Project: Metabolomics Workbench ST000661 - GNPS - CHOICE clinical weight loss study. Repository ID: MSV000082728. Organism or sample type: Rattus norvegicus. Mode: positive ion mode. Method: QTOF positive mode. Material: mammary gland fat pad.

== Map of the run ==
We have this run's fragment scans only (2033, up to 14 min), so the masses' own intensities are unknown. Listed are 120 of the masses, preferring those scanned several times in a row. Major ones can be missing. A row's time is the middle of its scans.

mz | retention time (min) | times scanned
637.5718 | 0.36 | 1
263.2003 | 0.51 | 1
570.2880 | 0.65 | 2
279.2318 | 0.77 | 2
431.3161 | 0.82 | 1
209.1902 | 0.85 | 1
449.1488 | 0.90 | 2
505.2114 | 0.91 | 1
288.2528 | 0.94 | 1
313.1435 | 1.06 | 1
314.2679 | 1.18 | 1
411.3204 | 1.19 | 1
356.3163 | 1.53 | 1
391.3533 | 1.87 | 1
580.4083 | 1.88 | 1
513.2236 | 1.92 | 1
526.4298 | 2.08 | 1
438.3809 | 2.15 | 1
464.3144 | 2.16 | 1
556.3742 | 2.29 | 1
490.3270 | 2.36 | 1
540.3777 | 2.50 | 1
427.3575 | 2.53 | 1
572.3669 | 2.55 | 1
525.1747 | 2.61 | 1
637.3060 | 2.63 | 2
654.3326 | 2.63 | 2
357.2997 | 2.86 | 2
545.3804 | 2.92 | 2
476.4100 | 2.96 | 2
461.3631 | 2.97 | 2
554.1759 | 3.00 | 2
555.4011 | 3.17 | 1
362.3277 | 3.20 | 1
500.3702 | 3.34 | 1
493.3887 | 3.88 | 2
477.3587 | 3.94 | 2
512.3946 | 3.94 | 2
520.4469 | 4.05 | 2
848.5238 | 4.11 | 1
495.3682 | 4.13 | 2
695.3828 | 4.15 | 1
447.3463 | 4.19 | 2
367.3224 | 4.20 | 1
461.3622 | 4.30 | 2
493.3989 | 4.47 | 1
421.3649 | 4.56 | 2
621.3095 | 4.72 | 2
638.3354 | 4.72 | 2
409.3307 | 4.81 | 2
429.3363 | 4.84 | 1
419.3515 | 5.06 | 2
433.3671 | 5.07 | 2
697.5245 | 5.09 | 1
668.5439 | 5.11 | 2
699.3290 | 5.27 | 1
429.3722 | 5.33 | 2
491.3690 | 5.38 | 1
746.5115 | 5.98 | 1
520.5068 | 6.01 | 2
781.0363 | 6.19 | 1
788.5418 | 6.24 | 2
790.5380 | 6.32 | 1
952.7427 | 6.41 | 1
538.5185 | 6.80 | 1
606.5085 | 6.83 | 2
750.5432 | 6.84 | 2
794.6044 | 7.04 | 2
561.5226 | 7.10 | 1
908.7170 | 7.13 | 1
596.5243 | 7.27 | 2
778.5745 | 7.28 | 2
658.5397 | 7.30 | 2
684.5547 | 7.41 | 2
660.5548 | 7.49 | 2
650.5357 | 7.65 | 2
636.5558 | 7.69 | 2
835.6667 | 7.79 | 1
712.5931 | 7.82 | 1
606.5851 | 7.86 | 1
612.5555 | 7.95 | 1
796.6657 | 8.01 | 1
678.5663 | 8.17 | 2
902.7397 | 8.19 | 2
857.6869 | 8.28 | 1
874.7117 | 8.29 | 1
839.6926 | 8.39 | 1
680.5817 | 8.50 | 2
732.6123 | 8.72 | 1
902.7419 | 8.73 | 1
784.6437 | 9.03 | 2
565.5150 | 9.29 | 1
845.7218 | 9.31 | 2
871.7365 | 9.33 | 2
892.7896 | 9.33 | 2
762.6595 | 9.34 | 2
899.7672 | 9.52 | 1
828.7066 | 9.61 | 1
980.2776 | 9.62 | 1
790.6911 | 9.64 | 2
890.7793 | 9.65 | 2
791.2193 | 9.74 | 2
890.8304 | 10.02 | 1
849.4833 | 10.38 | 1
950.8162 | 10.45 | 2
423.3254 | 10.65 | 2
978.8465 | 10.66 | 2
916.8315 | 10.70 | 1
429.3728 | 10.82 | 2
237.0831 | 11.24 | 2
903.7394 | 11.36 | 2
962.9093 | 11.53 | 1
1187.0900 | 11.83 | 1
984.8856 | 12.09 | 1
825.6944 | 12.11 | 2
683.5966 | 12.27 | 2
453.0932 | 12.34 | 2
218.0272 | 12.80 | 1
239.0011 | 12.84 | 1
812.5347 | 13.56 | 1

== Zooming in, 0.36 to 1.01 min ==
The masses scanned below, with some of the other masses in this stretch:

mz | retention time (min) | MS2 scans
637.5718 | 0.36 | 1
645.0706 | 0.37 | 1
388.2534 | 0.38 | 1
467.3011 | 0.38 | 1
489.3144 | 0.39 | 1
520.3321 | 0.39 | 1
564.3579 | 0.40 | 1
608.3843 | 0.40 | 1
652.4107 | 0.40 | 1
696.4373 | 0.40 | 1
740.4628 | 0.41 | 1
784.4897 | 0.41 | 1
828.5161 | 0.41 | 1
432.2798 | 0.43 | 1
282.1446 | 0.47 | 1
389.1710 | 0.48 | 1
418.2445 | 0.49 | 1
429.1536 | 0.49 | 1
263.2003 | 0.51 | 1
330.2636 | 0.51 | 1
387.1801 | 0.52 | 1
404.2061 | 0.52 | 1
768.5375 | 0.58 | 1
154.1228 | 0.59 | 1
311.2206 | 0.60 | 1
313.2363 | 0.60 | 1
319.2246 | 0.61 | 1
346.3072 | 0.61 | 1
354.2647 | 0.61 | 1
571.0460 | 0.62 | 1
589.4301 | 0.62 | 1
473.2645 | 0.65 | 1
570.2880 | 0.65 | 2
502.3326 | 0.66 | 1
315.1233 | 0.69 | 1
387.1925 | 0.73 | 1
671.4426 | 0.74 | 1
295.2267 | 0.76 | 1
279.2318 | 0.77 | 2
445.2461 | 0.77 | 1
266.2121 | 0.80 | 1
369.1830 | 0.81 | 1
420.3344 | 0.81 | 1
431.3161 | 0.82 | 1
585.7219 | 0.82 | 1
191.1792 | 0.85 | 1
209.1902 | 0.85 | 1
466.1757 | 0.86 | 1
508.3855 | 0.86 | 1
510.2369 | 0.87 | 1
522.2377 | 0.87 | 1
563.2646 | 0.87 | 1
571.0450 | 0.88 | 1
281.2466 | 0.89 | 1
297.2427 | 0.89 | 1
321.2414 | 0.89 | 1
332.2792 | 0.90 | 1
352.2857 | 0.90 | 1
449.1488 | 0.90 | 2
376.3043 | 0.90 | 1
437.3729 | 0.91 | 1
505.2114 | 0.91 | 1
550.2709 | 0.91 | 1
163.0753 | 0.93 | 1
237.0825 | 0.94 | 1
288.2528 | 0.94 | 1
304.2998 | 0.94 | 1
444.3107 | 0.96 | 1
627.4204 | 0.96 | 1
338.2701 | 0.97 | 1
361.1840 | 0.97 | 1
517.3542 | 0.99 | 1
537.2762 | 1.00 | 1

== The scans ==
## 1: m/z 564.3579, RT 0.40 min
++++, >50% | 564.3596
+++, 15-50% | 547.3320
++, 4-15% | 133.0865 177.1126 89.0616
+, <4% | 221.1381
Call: Likely dodecaethylene glycol, OCCOCCOCCOCCOCCOCCOCCOCCOCCOCCOCCOCCO (C24H50O13, [M+NH4]+). Likely class: Organooxygen compounds.
Peak formulas, by exact mass: 133.0865 C6H13O3+ (*CCOCCOCCO); 177.1126 C8H17O4+ (*CCOCCOCCOCCO); 221.1381 C10H21O5+ (*CCOCCOCCOCCOCCO); 547.3320 C24H51O13+ (NH3 lost); 564.3596 precursor
Structure candidates for C24H50O13 [M+NH4]+, most likely first: dodecaethylene glycol, OCCOCCOCCOCCOCCOCCOCCOCCOCCOCCOCCOCCO (80%); other (20%)

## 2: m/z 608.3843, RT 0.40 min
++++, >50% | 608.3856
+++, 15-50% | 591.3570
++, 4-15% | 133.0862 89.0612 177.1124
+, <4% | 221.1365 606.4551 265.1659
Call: Tentatively HO-PEG13-OH, OCCOCCOCCOCCOCCOCCOCCOCCOCCOCCOCCOCCOCCO (C26H54O14, [M+NH4]+). Likely class: Organooxygen compounds.
Peak formulas, by exact mass: 133.0862 C6H13O3+; 177.1124 C8H17O4+; 265.1659 C12H25O6+; 591.3570 C26H55O14+ (NH3 lost); 608.3856 precursor
Structure candidates for C26H54O14 [M+NH4]+, most likely first: HO-PEG13-OH, OCCOCCOCCOCCOCCOCCOCCOCCOCCOCCOCCOCCOCCO (68%); other (32%)

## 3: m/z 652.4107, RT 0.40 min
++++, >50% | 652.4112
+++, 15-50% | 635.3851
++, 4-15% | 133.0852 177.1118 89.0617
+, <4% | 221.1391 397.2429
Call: Likely HO-PEG14-OH, OCCOCCOCCOCCOCCOCCOCCOCCOCCOCCOCCOCCOCCOCCO (C28H58O15, [M+NH4]+). Likely class: Organooxygen compounds.
Peak formulas, by exact mass: 177.1118 C8H17O4+ (*CCOCCOCCOCCO); 221.1391 C10H21O5+ (*CCOCCOCCOCCOCCO); 635.3851 C28H59O15+ (NH3 lost); 652.4112 precursor
Structure candidates for C28H58O15 [M+NH4]+, most likely first: HO-PEG14-OH, OCCOCCOCCOCCOCCOCCOCCOCCOCCOCCOCCOCCOCCOCCO (80%); other (20%)

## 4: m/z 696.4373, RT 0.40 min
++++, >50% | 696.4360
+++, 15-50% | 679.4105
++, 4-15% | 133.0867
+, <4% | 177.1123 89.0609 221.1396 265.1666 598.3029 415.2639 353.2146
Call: Likely HO-PEG15-OH, OCCOCCOCCOCCOCCOCCOCCOCCOCCOCCOCCOCCOCCOCCOCCO (C30H62O16, [M+NH4]+).
Peak formulas, by exact mass: 89.0609 C4H9O2+ (*CCOCCO); 133.0867 C6H13O3+ (*CCOCCOCCO); 177.1123 C8H17O4+ (*CCOCCOCCOCCO); 221.1396 C10H21O5+ (*CCOCCOCCOCCOCCO); 265.1666 C12H25O6+ (*CCOCCOCCOCCOCCOCCO); 679.4105 C30H63O16+ (NH3 lost); 696.4360 precursor
Structure candidates for C30H62O16 [M+NH4]+, most likely first: HO-PEG15-OH, OCCOCCOCCOCCOCCOCCOCCOCCOCCOCCOCCOCCOCCOCCOCCO (73%); other (27%)

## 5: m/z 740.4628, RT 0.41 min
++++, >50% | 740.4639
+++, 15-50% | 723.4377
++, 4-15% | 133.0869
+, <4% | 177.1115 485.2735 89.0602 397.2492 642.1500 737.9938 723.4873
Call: Tentatively HO-PEG16-OH, OCCOCCOCCOCCOCCOCCOCCOCCOCCOCCOCCOCCOCCOCCOCCOCCO (C32H66O17, [M+NH4]+).
Peak formulas, by exact mass: 89.0602 C4H9O2+; 133.0869 C6H13O3+; 177.1115 C8H17O4+; 723.4377 C32H67O17+ (NH3 lost); 740.4639 precursor
Structure candidates for C32H66O17 [M+NH4]+, most likely first: HO-PEG16-OH, OCCOCCOCCOCCOCCOCCOCCOCCOCCOCCOCCOCCOCCOCCOCCOCCO (51%); other (49%)

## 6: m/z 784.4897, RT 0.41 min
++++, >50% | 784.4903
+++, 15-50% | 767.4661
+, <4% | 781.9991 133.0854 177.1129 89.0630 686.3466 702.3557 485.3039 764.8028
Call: Likely HO-PEG17-OH, OCCOCCOCCOCCOCCOCCOCCOCCOCCOCCOCCOCCOCCOCCOCCOCCOCCO (C34H70O18, [M+NH4]+).
Peak formulas, by exact mass: 133.0854 C6H13O3+ (*CCOCCOCCO); 177.1129 C8H17O4+ (*CCOCCOCCOCCO); 767.4661 C34H71O18+ (NH3 lost); 784.4903 precursor
Structure candidates for C34H70O18 [M+NH4]+, most likely first: HO-PEG17-OH, OCCOCCOCCOCCOCCOCCOCCOCCOCCOCCOCCOCCOCCOCCOCCOCCOCCO (74%); other (26%)

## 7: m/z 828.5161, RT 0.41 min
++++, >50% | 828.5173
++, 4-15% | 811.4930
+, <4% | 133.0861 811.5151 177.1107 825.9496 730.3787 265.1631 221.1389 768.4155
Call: Tentatively OCCOCCOCCOCCOCCOCCOCCOCCOCCOCCOCCOCCOCCOCCOCCOCCOCCOCCO (C36H74O19, [M+NH4]+).
Peak formulas, by exact mass: 133.0861 C6H13O3+; 221.1389 C10H21O5+; 811.4930 C36H75O19+ (NH3 lost); 828.5173 precursor
Structure candidates for C36H74O19 [M+NH4]+, most likely first: OCCOCCOCCOCCOCCOCCOCCOCCOCCOCCOCCOCCOCCOCCOCCOCCOCCOCCO (57%); other (43%)

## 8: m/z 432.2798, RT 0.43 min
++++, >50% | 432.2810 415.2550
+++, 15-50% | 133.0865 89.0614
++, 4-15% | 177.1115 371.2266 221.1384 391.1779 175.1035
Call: Likely Nonaethylene glycol, OCCOCCOCCOCCOCCOCCOCCOCCOCCO (C18H38O10, [M+NH4]+).
Peak formulas, by exact mass: 133.0865 C6H13O3+ (*CCOCCOCCO); 177.1115 C8H17O4+ (*CCOCCOCCOCCO); 221.1384 C10H21O5+ (*CCOCCOCCOCCOCCO); 371.2266 C16H35O9+ (*OCCOCCOCCOCCOCCOCCOCCOCCO); 415.2550 C18H39O10+ (NH3 lost); 432.2810 precursor
Structure candidates for C18H38O10 [M+NH4]+, most likely first: Nonaethylene glycol, OCCOCCOCCOCCOCCOCCOCCOCCOCCO (83%); other (17%)

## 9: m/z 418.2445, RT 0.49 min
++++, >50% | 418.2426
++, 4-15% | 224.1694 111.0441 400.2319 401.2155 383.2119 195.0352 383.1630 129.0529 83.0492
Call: Tentative composition C20H36NO8+. The call may need more than this one scan.

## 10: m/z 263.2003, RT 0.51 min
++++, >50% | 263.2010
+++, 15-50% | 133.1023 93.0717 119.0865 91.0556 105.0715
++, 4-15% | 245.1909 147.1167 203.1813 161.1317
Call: A weak lead: FA 17:3;O, C17H28O3, [M+H-H2O]+.
Peak formulas, by exact mass: 119.0865 C9H11+ (C8H16O2 lost); 133.1023 C10H13+ (C7H14O2 lost); 147.1167 C11H15+ (C6H12O2 lost); 245.1909 C17H25O+ (H2O lost); 263.2010 precursor

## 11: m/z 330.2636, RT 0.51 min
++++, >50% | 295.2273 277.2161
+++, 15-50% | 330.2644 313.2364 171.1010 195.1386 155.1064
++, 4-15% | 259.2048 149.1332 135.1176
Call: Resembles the [M+NH4]+ spectrum of FA 18:1;O3 (m/z 348.2744); the precursor differs by -H2O. Ion formula C18H36NO4+. The link is tentative.
Peak formulas, by exact mass: 135.1176 C10H15+; 149.1332 C11H17+; 155.1064 C9H15O2+ (C9H21NO2 lost); 171.1010 C9H15O3+ (C9H21NO lost); 259.2048 C18H27O+; 277.2161 C18H29O2+ (2 H2O + NH3 lost); 295.2273 C18H31O3+ (H2O + NH3 lost); 313.2364 C18H33O4+ (NH3 lost); 330.2644 precursor

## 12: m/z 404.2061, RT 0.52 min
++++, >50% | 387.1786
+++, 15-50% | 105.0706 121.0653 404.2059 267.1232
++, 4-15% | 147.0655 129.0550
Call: C22H30NO6+; most likely C22H26O6 as [M+NH4]+. No structure assigned.

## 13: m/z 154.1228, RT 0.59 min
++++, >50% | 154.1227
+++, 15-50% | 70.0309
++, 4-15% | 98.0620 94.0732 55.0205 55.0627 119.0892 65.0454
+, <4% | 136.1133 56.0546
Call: The ion is C9H16NO+.

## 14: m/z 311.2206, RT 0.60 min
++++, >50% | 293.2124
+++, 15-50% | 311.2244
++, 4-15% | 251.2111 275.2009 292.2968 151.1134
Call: C18H31O4+; most likely C18H30O4 as [M+H]+. No structure assigned.
Peak formulas, by exact mass: 275.2009 C18H27O2+ (2 H2O lost); 293.2124 C18H29O3+ (H2O lost); 311.2244 precursor

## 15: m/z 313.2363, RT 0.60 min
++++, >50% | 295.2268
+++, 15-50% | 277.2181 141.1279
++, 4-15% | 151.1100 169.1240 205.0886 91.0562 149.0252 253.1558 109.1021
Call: The ion is C18H33O4+. This ion alone may not settle the call.
Peak formulas, by exact mass: 109.1021 C8H13+; 141.1279 C9H17O+ (C9H16O3 lost); 277.2181 C18H29O2+ (2 H2O lost); 295.2268 C18H31O3+ (H2O lost)

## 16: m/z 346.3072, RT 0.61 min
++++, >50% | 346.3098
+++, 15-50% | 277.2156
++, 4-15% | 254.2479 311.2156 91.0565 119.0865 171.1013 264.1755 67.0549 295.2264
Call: By mass alone: 119.0865 C9H11+, 67.0549 C5H7+.

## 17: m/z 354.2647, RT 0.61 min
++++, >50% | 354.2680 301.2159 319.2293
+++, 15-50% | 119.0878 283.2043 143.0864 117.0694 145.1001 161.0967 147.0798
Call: Losses from the precursor: H2O + NH3 to 319.2293. By mass alone: 143.0864 C11H11+, 117.0694 C9H9+.

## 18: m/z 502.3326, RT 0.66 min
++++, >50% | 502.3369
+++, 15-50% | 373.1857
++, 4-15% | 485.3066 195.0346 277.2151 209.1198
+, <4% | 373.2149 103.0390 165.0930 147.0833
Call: Losses from the precursor: NH3 to 485.3066. By mass alone: 103.0390 C4H7O3+.

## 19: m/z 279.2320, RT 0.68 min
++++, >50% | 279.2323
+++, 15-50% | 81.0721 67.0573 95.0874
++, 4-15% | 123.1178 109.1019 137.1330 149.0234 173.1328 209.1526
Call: The ion is C18H31O2+. This scan alone may not settle the call.

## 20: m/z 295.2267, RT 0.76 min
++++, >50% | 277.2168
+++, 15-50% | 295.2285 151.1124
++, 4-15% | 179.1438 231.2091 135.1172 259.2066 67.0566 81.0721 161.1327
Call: C18H31O3+; most likely C18H30O3 as [M+H]+. No structure assigned.
Peak formulas, by exact mass: 135.1172 C10H15+ (C8H16O3 lost); 151.1124 C10H15O+ (C8H16O2 lost); 161.1327 C12H17+ (C6H14O3 lost); 179.1438 C12H19O+ (C6H12O2 lost); 259.2066 C18H27O+ (2 H2O lost); 277.2168 C18H29O2+ (H2O lost); 295.2285 precursor

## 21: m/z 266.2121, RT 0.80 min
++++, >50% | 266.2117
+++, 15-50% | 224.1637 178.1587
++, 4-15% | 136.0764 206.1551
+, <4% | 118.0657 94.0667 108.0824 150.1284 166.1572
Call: The ion is C16H28NO2+.
Peak formulas, by exact mass: 118.0657 C8H8N+; 136.0764 C8H10NO+ (C8H18O lost); 150.1284 C10H16N+ (C6H12O2 lost); 178.1587 C12H20N+ (C4H8O2 lost); 206.1551 C13H20NO+ (C3H8O lost); 224.1637 C13H22NO2+ (C3H6 lost); 266.2117 precursor

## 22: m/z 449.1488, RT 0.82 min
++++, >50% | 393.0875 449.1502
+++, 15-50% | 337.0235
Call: Tentative composition C19H31O8P2+. This scan alone may not settle the call.
Peak formulas, by exact mass: 337.0235 C11H15O8P2+ (C8H16 lost); 393.0875 C15H23O8P2+ (C4H8 lost); 449.1502 precursor
Structure candidates for C19H30O8P2 [M+H]+, most likely first: CC(C)(C)c1ccc(OP2(=O)OCC3(COP(=O)(O)OC3)CO2)c(C(C)(C)C)c1 (28%); other (72%)

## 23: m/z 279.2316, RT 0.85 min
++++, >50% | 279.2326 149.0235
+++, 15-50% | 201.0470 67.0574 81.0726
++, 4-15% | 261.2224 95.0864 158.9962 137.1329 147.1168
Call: The ion is C18H31O2+.

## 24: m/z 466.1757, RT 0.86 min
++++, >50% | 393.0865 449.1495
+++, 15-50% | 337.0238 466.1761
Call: Losses from the precursor: NH3 to 449.1495. Tentative formulas, best first: C28H24N3O4+ 0.79. Under C28H24N3O4+: fragment formulas: 449.1495 C28H21N2O4+, 393.0865 C24H13N2O4+.

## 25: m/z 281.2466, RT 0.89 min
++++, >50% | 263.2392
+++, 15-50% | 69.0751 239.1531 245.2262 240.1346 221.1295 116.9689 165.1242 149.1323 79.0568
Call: Losses from the precursor: 2 H2O to 245.2262. By mass alone: 149.1323 C11H17+.

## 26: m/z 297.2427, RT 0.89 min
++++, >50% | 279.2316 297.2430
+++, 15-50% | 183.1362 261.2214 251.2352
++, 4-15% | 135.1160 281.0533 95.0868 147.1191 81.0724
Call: The ion is C18H33O3+.
Peak formulas, by exact mass: 261.2214 C18H29O+ (2 H2O lost); 279.2316 C18H31O2+ (H2O lost); 297.2430 precursor

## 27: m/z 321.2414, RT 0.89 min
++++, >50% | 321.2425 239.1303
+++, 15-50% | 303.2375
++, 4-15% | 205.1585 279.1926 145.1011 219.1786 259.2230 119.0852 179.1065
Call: Tentative composition C20H33O3+.

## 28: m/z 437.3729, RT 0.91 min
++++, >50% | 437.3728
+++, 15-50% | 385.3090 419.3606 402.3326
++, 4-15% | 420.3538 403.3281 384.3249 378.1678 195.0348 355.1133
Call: Tentative composition C26H49N2O3+. This scan alone may not settle the call.

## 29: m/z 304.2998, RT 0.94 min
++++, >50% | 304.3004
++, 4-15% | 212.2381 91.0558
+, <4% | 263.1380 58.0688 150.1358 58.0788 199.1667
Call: Tentative composition C21H38N+. Likely class: Benzene and substituted derivatives. This scan alone may not settle the call.
Peak formulas, by exact mass: 212.2381 C14H30N+ (C7H8 lost); 304.3004 precursor

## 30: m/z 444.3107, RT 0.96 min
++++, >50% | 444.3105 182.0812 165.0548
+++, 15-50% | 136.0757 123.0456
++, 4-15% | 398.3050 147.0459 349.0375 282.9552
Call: Level 3: C27H41NO4 | [M+H]+ | FA 18:2 amide of tyrosine or isomer. The chain is known only by its carbons and double bonds. Compound class: N-acyl amide.
Peak formulas, by exact mass: 136.0757 C8H10NO+; 165.0548 C9H9O3+; 182.0812 C9H12NO3+; 444.3105 precursor

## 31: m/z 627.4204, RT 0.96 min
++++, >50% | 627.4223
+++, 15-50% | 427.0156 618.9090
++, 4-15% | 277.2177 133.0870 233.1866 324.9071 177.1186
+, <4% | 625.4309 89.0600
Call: By mass alone: 133.0870 C6H13O3+, 89.0600 C4H9O2+.

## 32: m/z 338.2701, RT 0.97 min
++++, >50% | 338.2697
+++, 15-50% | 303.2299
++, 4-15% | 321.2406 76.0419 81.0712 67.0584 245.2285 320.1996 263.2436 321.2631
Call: Tentative composition C20H36NO3+.

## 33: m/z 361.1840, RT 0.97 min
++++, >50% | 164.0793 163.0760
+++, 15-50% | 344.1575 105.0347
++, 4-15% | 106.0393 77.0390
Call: The ion is C20H26NO5+. The selected precursor is its M+1 isotope peak.

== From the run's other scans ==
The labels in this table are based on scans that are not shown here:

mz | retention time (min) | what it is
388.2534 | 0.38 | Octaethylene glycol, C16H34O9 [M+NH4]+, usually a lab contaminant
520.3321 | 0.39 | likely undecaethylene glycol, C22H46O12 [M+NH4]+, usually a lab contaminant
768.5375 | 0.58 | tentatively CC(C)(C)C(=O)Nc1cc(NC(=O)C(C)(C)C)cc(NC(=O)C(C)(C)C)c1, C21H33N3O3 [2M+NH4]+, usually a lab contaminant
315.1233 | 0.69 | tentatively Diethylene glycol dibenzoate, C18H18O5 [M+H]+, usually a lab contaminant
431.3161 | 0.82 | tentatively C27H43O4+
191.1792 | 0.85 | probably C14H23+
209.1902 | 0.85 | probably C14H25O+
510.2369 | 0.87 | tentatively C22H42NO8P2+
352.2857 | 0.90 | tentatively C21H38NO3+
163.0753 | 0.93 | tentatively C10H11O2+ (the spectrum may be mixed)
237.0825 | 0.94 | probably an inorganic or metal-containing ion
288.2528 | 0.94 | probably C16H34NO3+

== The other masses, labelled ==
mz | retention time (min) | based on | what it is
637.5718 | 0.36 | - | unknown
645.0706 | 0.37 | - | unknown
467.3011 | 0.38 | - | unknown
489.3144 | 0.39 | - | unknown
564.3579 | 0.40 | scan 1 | likely dodecaethylene glycol, C24H50O13 [M+NH4]+, usually a lab contaminant
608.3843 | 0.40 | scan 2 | tentatively HO-PEG13-OH, C26H54O14 [M+NH4]+, usually a lab contaminant
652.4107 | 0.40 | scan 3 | likely HO-PEG14-OH, C28H58O15 [M+NH4]+, usually a lab contaminant
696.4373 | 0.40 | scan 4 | likely HO-PEG15-OH, C30H62O16 [M+NH4]+, usually a lab contaminant
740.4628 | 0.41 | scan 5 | tentatively HO-PEG16-OH, C32H66O17 [M+NH4]+, usually a lab contaminant
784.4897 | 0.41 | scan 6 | likely HO-PEG17-OH, C34H70O18 [M+NH4]+, usually a lab contaminant
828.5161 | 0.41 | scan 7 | tentatively OCCOCCOCCOCCOCCOCCOCCOCCOCCOCCOCCOCCOCCOCCOCCOCCOCCOCCO, C36H74O19 [M+NH4]+, usually a lab contaminant
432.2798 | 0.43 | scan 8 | likely Nonaethylene glycol, C18H38O10 [M+NH4]+, usually a lab contaminant
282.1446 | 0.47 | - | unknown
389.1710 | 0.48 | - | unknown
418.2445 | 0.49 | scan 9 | tentatively C20H36NO8+
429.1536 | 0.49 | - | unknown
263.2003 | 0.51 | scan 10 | tentatively FA 17:3;O, C17H28O3 [M+H-H2O]+
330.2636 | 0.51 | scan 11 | C18H36NO4+
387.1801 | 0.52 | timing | probably [M+H]+ of the molecule that gives 404.2061 (C22H26O6)
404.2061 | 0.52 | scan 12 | probably C22H26O6 [M+NH4]+
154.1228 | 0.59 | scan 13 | probably C9H16NO+
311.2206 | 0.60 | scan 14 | probably C18H30O4 [M+H]+
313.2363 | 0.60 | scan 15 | probably C18H33O4+
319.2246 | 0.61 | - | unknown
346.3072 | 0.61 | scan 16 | unknown
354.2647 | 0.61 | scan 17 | unknown
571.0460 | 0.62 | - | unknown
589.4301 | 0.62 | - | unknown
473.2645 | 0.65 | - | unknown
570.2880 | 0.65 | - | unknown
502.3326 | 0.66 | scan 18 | unknown
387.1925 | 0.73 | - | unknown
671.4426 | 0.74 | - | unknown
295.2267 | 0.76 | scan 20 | probably C18H30O3 [M+H]+
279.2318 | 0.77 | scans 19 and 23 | probably C18H31O2+
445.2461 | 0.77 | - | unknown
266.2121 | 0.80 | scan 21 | C16H28NO2+
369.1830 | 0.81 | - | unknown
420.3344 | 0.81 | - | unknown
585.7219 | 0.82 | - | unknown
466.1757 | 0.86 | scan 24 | unknown
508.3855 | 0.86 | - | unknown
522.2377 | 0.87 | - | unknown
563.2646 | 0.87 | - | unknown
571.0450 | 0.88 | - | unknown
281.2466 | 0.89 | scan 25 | unknown
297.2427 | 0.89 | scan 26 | C18H33O3+
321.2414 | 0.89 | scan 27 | tentatively C20H33O3+
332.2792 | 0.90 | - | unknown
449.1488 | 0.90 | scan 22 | tentatively C19H31O8P2+
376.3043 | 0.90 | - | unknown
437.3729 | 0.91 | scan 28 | tentatively C26H49N2O3+
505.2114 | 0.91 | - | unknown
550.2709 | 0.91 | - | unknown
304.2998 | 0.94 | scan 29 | tentatively C21H38N+
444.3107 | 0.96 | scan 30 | tentatively FA 18:2 amide of tyrosine or an isomer, C27H41NO4 [M+H]+
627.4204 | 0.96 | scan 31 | unknown
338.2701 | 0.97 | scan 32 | tentatively C20H36NO3+
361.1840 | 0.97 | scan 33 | perhaps an isotope peak of C20H26NO5+
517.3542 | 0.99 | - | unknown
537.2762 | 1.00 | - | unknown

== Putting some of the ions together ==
- At 0.52 min, 2 masses probably come from one molecule, C22H26O6: 404.2061 [M+NH4]+ and 387.1801 [M+H]+.